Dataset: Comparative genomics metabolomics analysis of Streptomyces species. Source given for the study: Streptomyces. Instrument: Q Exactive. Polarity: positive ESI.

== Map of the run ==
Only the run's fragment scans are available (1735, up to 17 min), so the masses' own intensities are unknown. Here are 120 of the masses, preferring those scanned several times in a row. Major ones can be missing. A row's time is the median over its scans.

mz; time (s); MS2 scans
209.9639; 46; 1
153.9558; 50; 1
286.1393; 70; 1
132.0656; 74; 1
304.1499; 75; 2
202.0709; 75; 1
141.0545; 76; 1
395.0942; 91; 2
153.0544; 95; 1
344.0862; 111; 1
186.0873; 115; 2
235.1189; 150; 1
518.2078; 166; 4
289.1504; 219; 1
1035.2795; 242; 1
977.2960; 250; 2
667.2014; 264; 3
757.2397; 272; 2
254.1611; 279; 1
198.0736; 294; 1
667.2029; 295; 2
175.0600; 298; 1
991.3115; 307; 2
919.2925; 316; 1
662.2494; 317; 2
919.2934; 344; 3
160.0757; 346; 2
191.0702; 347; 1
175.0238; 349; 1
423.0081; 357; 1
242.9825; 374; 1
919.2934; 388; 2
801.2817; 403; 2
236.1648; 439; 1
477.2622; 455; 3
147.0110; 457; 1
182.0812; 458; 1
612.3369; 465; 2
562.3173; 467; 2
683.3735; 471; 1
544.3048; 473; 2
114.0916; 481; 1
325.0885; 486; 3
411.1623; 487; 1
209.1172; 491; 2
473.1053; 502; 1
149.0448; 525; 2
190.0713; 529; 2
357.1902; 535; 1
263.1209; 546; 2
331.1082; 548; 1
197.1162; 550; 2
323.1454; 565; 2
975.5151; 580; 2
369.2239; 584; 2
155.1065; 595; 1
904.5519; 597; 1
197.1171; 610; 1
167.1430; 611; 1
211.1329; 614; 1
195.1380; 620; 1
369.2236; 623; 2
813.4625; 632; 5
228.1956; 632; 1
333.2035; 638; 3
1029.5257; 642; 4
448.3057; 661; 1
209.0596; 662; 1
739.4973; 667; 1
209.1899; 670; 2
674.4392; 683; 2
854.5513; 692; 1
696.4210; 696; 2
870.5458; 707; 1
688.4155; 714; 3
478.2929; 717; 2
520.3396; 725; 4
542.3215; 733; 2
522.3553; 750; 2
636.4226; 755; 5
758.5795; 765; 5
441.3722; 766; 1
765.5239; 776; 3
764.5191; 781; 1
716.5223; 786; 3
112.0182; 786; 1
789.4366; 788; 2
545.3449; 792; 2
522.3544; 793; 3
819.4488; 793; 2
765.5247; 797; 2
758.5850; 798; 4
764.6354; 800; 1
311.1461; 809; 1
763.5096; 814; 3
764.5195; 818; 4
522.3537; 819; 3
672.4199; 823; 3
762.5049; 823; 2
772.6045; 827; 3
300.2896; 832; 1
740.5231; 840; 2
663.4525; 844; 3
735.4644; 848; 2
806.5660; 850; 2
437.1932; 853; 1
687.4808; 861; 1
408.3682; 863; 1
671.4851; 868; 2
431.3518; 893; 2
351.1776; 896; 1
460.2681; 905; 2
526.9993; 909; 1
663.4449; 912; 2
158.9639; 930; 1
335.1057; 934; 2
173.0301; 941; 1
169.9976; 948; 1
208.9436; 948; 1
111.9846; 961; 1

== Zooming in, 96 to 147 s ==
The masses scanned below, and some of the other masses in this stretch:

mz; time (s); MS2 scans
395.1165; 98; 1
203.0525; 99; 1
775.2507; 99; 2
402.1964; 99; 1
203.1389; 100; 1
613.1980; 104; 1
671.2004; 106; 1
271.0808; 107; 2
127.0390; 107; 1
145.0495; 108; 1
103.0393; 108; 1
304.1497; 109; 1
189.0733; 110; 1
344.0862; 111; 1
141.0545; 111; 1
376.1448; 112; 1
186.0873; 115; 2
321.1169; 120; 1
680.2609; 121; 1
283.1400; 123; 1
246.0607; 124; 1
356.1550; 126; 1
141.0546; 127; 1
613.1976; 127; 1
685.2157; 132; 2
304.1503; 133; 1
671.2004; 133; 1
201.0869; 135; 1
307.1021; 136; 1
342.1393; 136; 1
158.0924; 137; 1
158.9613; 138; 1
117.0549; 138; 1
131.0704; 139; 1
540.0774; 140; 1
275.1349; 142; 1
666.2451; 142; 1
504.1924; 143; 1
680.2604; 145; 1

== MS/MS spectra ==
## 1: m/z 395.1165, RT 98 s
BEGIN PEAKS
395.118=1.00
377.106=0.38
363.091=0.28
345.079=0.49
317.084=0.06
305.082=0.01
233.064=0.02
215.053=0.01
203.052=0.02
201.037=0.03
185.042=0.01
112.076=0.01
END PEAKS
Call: Precursor loses CH4O to 363.091. Ranked ion formulas (unconfirmed): C21H20N2O4P+, score 0.08. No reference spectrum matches.

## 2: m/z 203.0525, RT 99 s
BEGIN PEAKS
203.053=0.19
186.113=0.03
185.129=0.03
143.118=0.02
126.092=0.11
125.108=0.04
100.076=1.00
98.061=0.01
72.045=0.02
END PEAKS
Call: Tentative composition C6H12NaO6+. Much of the strong signal is not assigned to this ion.

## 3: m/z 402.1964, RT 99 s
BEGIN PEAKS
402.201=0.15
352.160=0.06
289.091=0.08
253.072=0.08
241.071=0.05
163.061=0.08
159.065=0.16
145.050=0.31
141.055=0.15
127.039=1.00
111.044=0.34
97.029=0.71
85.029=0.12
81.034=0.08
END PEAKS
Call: Small ions: 141.055 C7H9O3+, 127.039 C6H7O3+, 111.044 C6H7O2+, 97.029 C5H5O2+, 85.029 C4H5O2+. No confident formula. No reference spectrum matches.

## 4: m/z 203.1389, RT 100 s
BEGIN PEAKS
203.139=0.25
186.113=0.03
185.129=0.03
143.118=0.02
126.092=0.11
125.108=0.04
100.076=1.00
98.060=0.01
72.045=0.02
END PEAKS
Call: Fragment formulas: 126.092 C7H12NO+, 100.076 C5H10NO+. Ion formula C9H19N2O3+; adduct and structure open. Class: Carboxylic acids and derivatives.

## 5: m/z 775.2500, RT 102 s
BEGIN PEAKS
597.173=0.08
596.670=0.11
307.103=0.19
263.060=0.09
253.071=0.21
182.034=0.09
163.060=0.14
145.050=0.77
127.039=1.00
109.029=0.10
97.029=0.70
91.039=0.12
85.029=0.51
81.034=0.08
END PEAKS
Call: Tentative composition C30H47O23+.
Candidates, with the chance of each: OCC1OC(OC2C3COC2C(O)C(OC2C(O)C(CO)OC(OC4C5COC4C(O)C(O)O5)C2O)O3)C(O)C(OC2OC3COC(C3O)C2O)C1O as [M+H]+ 0.18; OCC1OC(OC2C3COC2C(O)C(OC2C(O)C(CO)OC(OC4C5COC4C(O)C(OC4C(O)C(O)OC(CO)C4O)O5)C2O)O3)C(O)C(O)C1O as [M+H-H2O]+ 0.05; something else 0.77

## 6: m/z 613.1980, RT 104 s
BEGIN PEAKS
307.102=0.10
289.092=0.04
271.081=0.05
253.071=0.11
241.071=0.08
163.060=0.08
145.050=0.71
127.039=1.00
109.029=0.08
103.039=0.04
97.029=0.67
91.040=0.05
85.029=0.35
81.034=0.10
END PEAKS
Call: Peaks explained: 145.050 C6H9O4+, 127.039 C6H7O3+. Tentative composition C24H37O18+.

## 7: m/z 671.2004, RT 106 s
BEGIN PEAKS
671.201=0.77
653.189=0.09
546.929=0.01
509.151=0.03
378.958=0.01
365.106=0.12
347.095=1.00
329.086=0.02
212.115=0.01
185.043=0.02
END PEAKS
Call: Fragment formulas: 365.106 C12H22NaO11+, 347.095 C12H20NaO10+. Ion formula C24H40NaO20+; adduct and structure open. Class: Organooxygen compounds.

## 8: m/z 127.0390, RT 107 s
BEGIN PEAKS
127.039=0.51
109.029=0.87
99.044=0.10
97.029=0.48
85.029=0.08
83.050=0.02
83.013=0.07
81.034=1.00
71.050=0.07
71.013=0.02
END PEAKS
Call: Fragments: 109.029 C6H5O2+, 99.044 C5H7O2+, 85.029 C4H5O2+, 81.034 C5H5O+. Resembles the [M+H]+ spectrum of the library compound (Cc1cc(O)c(C)o1, m/z 113.0597); the precursor differs by +O -H2. 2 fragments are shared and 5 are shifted. Likely C6H6O3, observed as [M+H]+. Likely change: CH2 oxidized to a carbonyl. The formula is firmer than the structure.

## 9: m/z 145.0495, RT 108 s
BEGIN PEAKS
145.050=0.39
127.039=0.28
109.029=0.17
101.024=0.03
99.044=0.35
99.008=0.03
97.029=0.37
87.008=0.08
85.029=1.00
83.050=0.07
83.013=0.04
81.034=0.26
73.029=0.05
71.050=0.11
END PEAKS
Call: Fragment formulas: 127.039 C6H7O3+, 99.044 C5H7O2+, 97.029 C5H5O2+, 85.029 C4H5O2+. Ion formula C6H9O4+; adduct and structure open. May be an in-source fragment.

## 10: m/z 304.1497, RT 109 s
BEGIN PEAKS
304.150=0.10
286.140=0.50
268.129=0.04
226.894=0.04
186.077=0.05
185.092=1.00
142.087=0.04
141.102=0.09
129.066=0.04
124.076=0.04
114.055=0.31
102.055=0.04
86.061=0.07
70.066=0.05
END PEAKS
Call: Precursor loses H2O to 286.140. Fragments: 186.077 C8H12NO4+, 185.092 C8H13N2O3+, 141.102 C7H13N2O+, 114.055 C5H8NO2+, 86.061 C4H8NO+, 70.066 C4H8N+. [M+H]+ of C12H21N3O6, probably Nicotianamine, NC(CCNC(CCN1CCC1C(=O)O)C(=O)O)C(=O)O. Class: Carboxylic acids and derivatives.
Candidates for C12H21N3O6 [M+H]+, with the chance of each: Nicotianamine, NC(CCNC(CCN1CCC1C(=O)O)C(=O)O)C(=O)O 0.75; something else 0.25

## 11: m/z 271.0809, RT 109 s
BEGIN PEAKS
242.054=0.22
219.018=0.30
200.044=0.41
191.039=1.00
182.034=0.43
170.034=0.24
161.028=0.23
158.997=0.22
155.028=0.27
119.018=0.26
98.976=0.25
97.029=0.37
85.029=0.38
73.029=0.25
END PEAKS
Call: Tentative composition C12H15O7+. A better scan would help confirm this. Much of the strong signal is not assigned to this ion.

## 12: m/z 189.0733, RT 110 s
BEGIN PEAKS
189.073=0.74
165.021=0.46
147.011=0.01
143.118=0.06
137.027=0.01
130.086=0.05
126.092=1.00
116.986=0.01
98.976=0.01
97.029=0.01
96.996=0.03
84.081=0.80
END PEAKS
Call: No confident formula. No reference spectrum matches.

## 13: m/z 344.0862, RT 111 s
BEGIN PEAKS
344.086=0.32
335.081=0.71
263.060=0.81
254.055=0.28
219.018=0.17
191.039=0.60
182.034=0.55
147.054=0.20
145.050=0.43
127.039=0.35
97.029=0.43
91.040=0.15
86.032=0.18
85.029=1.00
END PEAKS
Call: Precursor loses C6H10O5 to 182.034. Small ions: 127.039 C6H7O3+, 97.029 C5H5O2+, 91.040 C3H7O3+, 85.029 C4H5O2+. No confident formula. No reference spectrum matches.

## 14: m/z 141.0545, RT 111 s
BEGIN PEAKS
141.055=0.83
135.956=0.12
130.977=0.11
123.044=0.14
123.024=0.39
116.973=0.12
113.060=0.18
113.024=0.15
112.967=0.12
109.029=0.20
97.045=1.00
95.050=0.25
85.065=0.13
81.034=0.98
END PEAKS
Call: Precursor loses CO to 113.060, CH4O to 109.029, CH2O2 to 95.050, C2H4O2 to 81.034. Assigned product ions: 113.060 C6H9O2+, 109.029 C6H5O2+, 95.050 C6H7O+, 81.034 C5H5O+. C7H9O3+; most likely C7H8O3 as [M+H]+. No structure assigned.

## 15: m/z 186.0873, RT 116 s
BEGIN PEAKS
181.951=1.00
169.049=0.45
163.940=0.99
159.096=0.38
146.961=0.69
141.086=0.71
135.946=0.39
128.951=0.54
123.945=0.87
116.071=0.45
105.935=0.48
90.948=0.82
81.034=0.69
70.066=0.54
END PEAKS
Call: Assigned ions: 116.071 C5H10NO2+, 81.034 C5H5O+, 70.066 C4H8N+. Tentative composition C7H12N3O3+. Much of the strong signal is not assigned to this ion.

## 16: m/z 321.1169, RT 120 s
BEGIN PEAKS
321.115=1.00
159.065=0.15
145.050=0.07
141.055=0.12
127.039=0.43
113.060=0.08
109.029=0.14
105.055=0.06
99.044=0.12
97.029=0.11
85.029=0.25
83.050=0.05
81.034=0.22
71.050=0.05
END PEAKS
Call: Precursor loses C6H10O5 to 159.065, C6H12O6 to 141.055. Small ions: 127.039 C6H7O3+, 109.029 C6H5O2+, 99.044 C5H7O2+, 85.029 C4H5O2+, 81.034 C5H5O+. Ranked ion formulas (unconfirmed): C13H21O9+, score 0.38. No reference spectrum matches. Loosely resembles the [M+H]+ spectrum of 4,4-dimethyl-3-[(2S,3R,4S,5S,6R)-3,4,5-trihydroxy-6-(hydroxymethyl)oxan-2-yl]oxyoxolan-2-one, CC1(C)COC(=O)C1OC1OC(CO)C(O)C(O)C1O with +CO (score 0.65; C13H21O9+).

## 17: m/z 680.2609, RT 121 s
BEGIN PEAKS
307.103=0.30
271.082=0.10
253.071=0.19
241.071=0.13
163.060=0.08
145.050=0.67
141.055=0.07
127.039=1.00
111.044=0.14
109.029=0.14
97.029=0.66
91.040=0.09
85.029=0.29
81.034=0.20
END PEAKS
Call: Assigned ions: 145.050 C6H9O4+, 127.039 C6H7O3+. C25H46NO20+; most likely C25H42O20 as [M+NH4]+. No structure assigned.

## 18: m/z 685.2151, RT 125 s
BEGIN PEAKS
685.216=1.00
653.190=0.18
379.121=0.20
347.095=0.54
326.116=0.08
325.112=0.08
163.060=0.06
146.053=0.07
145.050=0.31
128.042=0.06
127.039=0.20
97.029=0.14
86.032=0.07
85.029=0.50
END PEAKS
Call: Assigned ions: 145.050 C6H9O4+, 127.039 C6H7O3+, 85.029 C4H5O2+. C25H42NaO20+; most likely C25H42O20 as [M+Na]+. No structure assigned.

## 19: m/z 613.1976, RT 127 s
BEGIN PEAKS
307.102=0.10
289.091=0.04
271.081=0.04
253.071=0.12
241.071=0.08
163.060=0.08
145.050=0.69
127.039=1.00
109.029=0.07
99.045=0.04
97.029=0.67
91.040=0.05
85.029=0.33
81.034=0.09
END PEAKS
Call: Tentative composition C24H37O18+.

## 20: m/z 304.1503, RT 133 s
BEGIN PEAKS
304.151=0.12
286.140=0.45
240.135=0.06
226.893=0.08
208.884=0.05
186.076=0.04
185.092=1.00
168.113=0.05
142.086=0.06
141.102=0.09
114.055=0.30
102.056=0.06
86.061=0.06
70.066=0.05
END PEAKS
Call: Fragment formulas: 240.135 C11H18N3O3+, 185.092 C8H13N2O3+, 141.102 C7H13N2O+, 114.055 C5H8NO2+. [M+H]+ of C12H21N3O6, probably Nicotianamine, NC(CCNC(CCN1CCC1C(=O)O)C(=O)O)C(=O)O. Class: Carboxylic acids and derivatives.
Candidates for C12H21N3O6 [M+H]+, with the chance of each: Nicotianamine, NC(CCNC(CCN1CCC1C(=O)O)C(=O)O)C(=O)O 0.75; something else 0.25

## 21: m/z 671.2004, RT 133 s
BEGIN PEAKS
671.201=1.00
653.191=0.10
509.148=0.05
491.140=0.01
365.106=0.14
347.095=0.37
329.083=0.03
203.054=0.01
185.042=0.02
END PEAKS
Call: Assigned ions: 653.191 C24H38NaO19+, 365.106 C12H22NaO11+, 347.095 C12H20NaO10+. Ion formula C24H40NaO20+; adduct and structure open. Class: Organooxygen compounds.

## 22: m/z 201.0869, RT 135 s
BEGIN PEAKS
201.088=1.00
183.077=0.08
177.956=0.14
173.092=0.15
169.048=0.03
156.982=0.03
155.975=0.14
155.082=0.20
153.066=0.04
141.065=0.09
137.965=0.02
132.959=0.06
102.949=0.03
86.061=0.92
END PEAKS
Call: Fragment formulas: 173.092 C7H13N2O3+, 155.082 C7H11N2O2+, 141.065 C6H9N2O2+, 86.061 C4H8NO+. C8H13N2O4+; most likely C8H12N2O4 as [M+H]+. No structure assigned. Class: Carboxylic acids and derivatives.
Candidates for C8H12N2O4 [M+H]+, with the chance of each: O=C1C(CO)N=C(O)C2CC(O)CN12 0.47; O=C1NC(CO)C(=O)N2CCOCC12 0.05; O=C1NC(CO)C(=O)N2CCC(O)C12 (in silico) 0.04; something else 0.44

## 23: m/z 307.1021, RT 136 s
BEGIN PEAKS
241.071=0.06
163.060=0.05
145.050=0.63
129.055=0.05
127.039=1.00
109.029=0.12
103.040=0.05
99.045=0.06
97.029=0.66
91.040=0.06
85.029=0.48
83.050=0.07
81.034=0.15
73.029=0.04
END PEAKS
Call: Peaks explained: 127.039 C6H7O3+, 97.029 C5H5O2+. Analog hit: Turanose | OCC1OC(OC2C(O)C(O)COC2(O)CO)C(O)C(O)C1O | [M+H-H2O]+ | delta -18.0106 | -H2O. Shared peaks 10, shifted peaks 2. Ion formula C12H19O9+. The scaffold is a hypothesis.

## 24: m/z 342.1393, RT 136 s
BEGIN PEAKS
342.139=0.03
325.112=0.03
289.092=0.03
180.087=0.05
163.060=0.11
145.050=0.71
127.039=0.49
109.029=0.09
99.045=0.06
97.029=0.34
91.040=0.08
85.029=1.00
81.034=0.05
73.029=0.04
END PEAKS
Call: Fragment formulas: 145.050 C6H9O4+, 85.029 C4H5O2+. C12H24NO10+; most likely C12H20O10 as [M+NH4]+. No structure assigned.
Candidates for C12H20O10 [M+NH4]+, with the chance of each: bis-fructose 2',1:2,1'-dianhydride, OCC1OC2(COC3(CO2)OC(CO)C(O)C3O)C(O)C1O 0.11; OCC1OC(O)C(O)C(O)C1OC1OC2COC(C2O)C1O 0.10; OCC1OC2OCC3(OCC(O)C(O)C3O)OC2C(O)C1O 0.10; OCC1OC2OC3C(OC(CO)C(O)C3O)OC2C(O)C1O 0.10; OCC1OC2OCC3(OC(CO)C(O)C3O)OC2C(O)C1O 0.09; something else 0.50

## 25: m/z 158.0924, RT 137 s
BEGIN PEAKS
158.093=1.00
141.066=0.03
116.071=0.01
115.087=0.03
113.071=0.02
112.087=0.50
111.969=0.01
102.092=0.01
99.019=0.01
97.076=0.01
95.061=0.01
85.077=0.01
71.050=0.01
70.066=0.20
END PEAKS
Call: Fragments: 112.087 C5H10N3+, 70.066 C4H8N+. C6H12N3O2+; most likely C6H11N3O2 as [M+H]+. No structure assigned. Class: Carboxylic acids and derivatives.
Candidates for C6H11N3O2 [M+H]+, with the chance of each: 2-amino-5-(cyanoamino)pentanoic acid, N#CNCCCC(N)C(=O)O 0.16; NC1=NCCCC(C(=O)O)N1 0.16; 2-amino-2-(propyliminomethylimino)acetic acid, CCCN=CN=C(N)C(=O)O 0.04; something else 0.64

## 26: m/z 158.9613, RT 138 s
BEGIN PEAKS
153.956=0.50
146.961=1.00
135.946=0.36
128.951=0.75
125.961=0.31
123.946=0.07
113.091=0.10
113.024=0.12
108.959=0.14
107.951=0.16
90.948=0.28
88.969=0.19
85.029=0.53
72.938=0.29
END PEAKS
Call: Likely salt cluster ion.

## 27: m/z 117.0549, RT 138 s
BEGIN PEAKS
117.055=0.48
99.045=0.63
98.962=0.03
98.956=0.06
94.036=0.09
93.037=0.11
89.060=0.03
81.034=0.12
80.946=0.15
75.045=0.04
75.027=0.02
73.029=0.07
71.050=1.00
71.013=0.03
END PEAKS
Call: Precursor loses H2O to 99.045, 2 H2O to 81.034, CH2O2 to 71.050. Assigned product ions: 99.045 C5H7O2+, 71.050 C4H7O+. C5H9O3+; most likely C5H8O3 as [M+H]+. No structure assigned.

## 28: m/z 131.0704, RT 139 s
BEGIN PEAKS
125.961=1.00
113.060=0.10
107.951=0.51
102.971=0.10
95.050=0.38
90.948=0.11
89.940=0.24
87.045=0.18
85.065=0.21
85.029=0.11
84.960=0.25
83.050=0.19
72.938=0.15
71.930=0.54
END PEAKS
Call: Precursor loses 2 H2O to 95.050, CH2O2 to 85.065, C2H6O to 85.029. Fragment formulas: 95.050 C6H7O+, 85.065 C5H9O+, 83.050 C5H7O+. C6H11O3+; most likely C6H10O3 as [M+H]+. No structure assigned. Much of the strong signal is not assigned to this ion.

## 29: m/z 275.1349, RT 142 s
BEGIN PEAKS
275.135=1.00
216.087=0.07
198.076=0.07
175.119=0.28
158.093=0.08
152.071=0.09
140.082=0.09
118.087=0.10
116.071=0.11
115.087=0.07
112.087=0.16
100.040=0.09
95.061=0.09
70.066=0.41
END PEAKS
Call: Assigned ions: 175.119 C6H15N4O2+, 112.087 C5H10N3+, 70.066 C4H8N+. Tentatively 5-carbamimidamido-2-(3-carboxypropanoylamino)pentanoic acid, NC(N)=NCCCC(NC(=O)CCC(=O)O)C(=O)O or a related isomer (C10H18N4O5, [M+H]+). Class: Carboxylic acids and derivatives.

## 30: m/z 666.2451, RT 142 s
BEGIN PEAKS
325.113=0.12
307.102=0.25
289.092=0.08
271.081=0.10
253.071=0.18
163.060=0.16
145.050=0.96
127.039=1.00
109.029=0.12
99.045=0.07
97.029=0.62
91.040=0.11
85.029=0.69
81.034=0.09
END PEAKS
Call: Assigned ions: 145.050 C6H9O4+, 127.039 C6H7O3+. C24H44NO20+; most likely C24H40O20 as [M+NH4]+. No structure assigned. Class: Organooxygen compounds.
Candidates for C24H40O20 [M+NH4]+, with the chance of each: Cyclotetraglucose, OCC1OC2OCC3OC(OC4C(O)C(CO)OC(OCC5OC(OC(C1O)C2O)C(O)C(O)C5O)C4O)C(O)C(O)C3O 0.07; OC1C2COC3OC(COC4OC(COC5OC(COC(O2)C(O)C1O)C(O)C(O)C5O)C(O)C(O)C4O)C(O)C(O)C3O 0.05; something else 0.88

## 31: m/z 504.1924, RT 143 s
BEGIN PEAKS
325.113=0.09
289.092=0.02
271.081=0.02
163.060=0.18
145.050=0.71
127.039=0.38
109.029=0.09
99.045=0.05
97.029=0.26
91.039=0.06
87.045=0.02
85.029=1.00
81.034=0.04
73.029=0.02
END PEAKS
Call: Assigned ions: 145.050 C6H9O4+, 85.029 C4H5O2+. C18H34NO15+; most likely C18H30O15 as [M+NH4]+. No structure assigned. Class: Organooxygen compounds.

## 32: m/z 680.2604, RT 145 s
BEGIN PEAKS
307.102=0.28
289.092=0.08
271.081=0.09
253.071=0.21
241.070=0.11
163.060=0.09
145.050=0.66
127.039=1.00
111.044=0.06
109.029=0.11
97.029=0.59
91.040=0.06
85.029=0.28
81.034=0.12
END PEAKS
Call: Peaks explained: 145.050 C6H9O4+, 127.039 C6H7O3+, 97.029 C5H5O2+, 85.029 C4H5O2+. C25H46NO20+; most likely C25H42O20 as [M+NH4]+. No structure assigned.

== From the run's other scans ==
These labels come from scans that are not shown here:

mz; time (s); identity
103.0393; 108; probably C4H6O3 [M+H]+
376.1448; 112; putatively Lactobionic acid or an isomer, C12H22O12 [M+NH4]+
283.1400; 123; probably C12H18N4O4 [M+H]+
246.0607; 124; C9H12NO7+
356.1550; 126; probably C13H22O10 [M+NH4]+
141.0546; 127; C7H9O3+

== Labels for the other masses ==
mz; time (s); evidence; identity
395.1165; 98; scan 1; not assigned
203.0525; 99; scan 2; tentatively C6H12NaO6+ (the spectrum may be mixed)
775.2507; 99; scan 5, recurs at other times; tentatively C30H47O23+ (perhaps background, or a peak's tail)
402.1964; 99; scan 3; not assigned
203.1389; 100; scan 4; C9H19N2O3+
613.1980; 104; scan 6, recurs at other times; tentatively C24H37O18+ (perhaps background, or a peak's tail)
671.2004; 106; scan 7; C24H40NaO20+
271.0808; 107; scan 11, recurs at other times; tentatively C12H15O7+ (the spectrum may be mixed) (perhaps background, or a peak's tail)
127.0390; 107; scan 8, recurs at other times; probably C6H6O3 [M+H]+ (perhaps background, or a peak's tail)
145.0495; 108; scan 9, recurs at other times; C6H9O4+ (perhaps background, or a peak's tail)
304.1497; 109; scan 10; likely Nicotianamine, C12H21N3O6 [M+H]+
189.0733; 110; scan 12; not assigned
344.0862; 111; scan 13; not assigned
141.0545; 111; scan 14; probably C7H8O3 [M+H]+
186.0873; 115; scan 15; tentatively C7H12N3O3+ (the spectrum may be mixed)
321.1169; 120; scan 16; not assigned
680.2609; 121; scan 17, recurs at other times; probably C25H42O20 [M+NH4]+ (perhaps background, or a peak's tail)
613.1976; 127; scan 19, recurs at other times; tentatively C24H37O18+ (perhaps background, or a peak's tail)
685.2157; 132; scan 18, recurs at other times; probably C25H42O20 [M+Na]+ (perhaps background, or a peak's tail)
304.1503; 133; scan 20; likely Nicotianamine, C12H21N3O6 [M+H]+
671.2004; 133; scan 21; C24H40NaO20+
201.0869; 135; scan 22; probably C8H12N2O4 [M+H]+
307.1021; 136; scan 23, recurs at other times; C12H19O9+ (perhaps background, or a peak's tail)
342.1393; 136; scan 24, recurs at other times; probably C12H20O10 [M+NH4]+ (perhaps background, or a peak's tail)
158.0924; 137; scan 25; probably C6H11N3O2 [M+H]+
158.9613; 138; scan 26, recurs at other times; probably a salt cluster ion (perhaps background, or a peak's tail)
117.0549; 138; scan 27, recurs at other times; probably C5H8O3 [M+H]+ (perhaps background, or a peak's tail)
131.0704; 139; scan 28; probably C6H10O3 [M+H]+ (the spectrum may be mixed)
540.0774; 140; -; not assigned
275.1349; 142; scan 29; tentatively 5-carbamimidamido-2-(3-carboxypropanoylamino)pentanoic acid or an isomer, C10H18N4O5 [M+H]+
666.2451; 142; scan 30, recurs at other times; probably C24H40O20 [M+NH4]+ (perhaps background, or a peak's tail)
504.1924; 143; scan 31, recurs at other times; probably C18H30O15 [M+NH4]+ (perhaps background, or a peak's tail)
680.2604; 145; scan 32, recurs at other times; probably C25H42O20 [M+NH4]+ (perhaps background, or a peak's tail)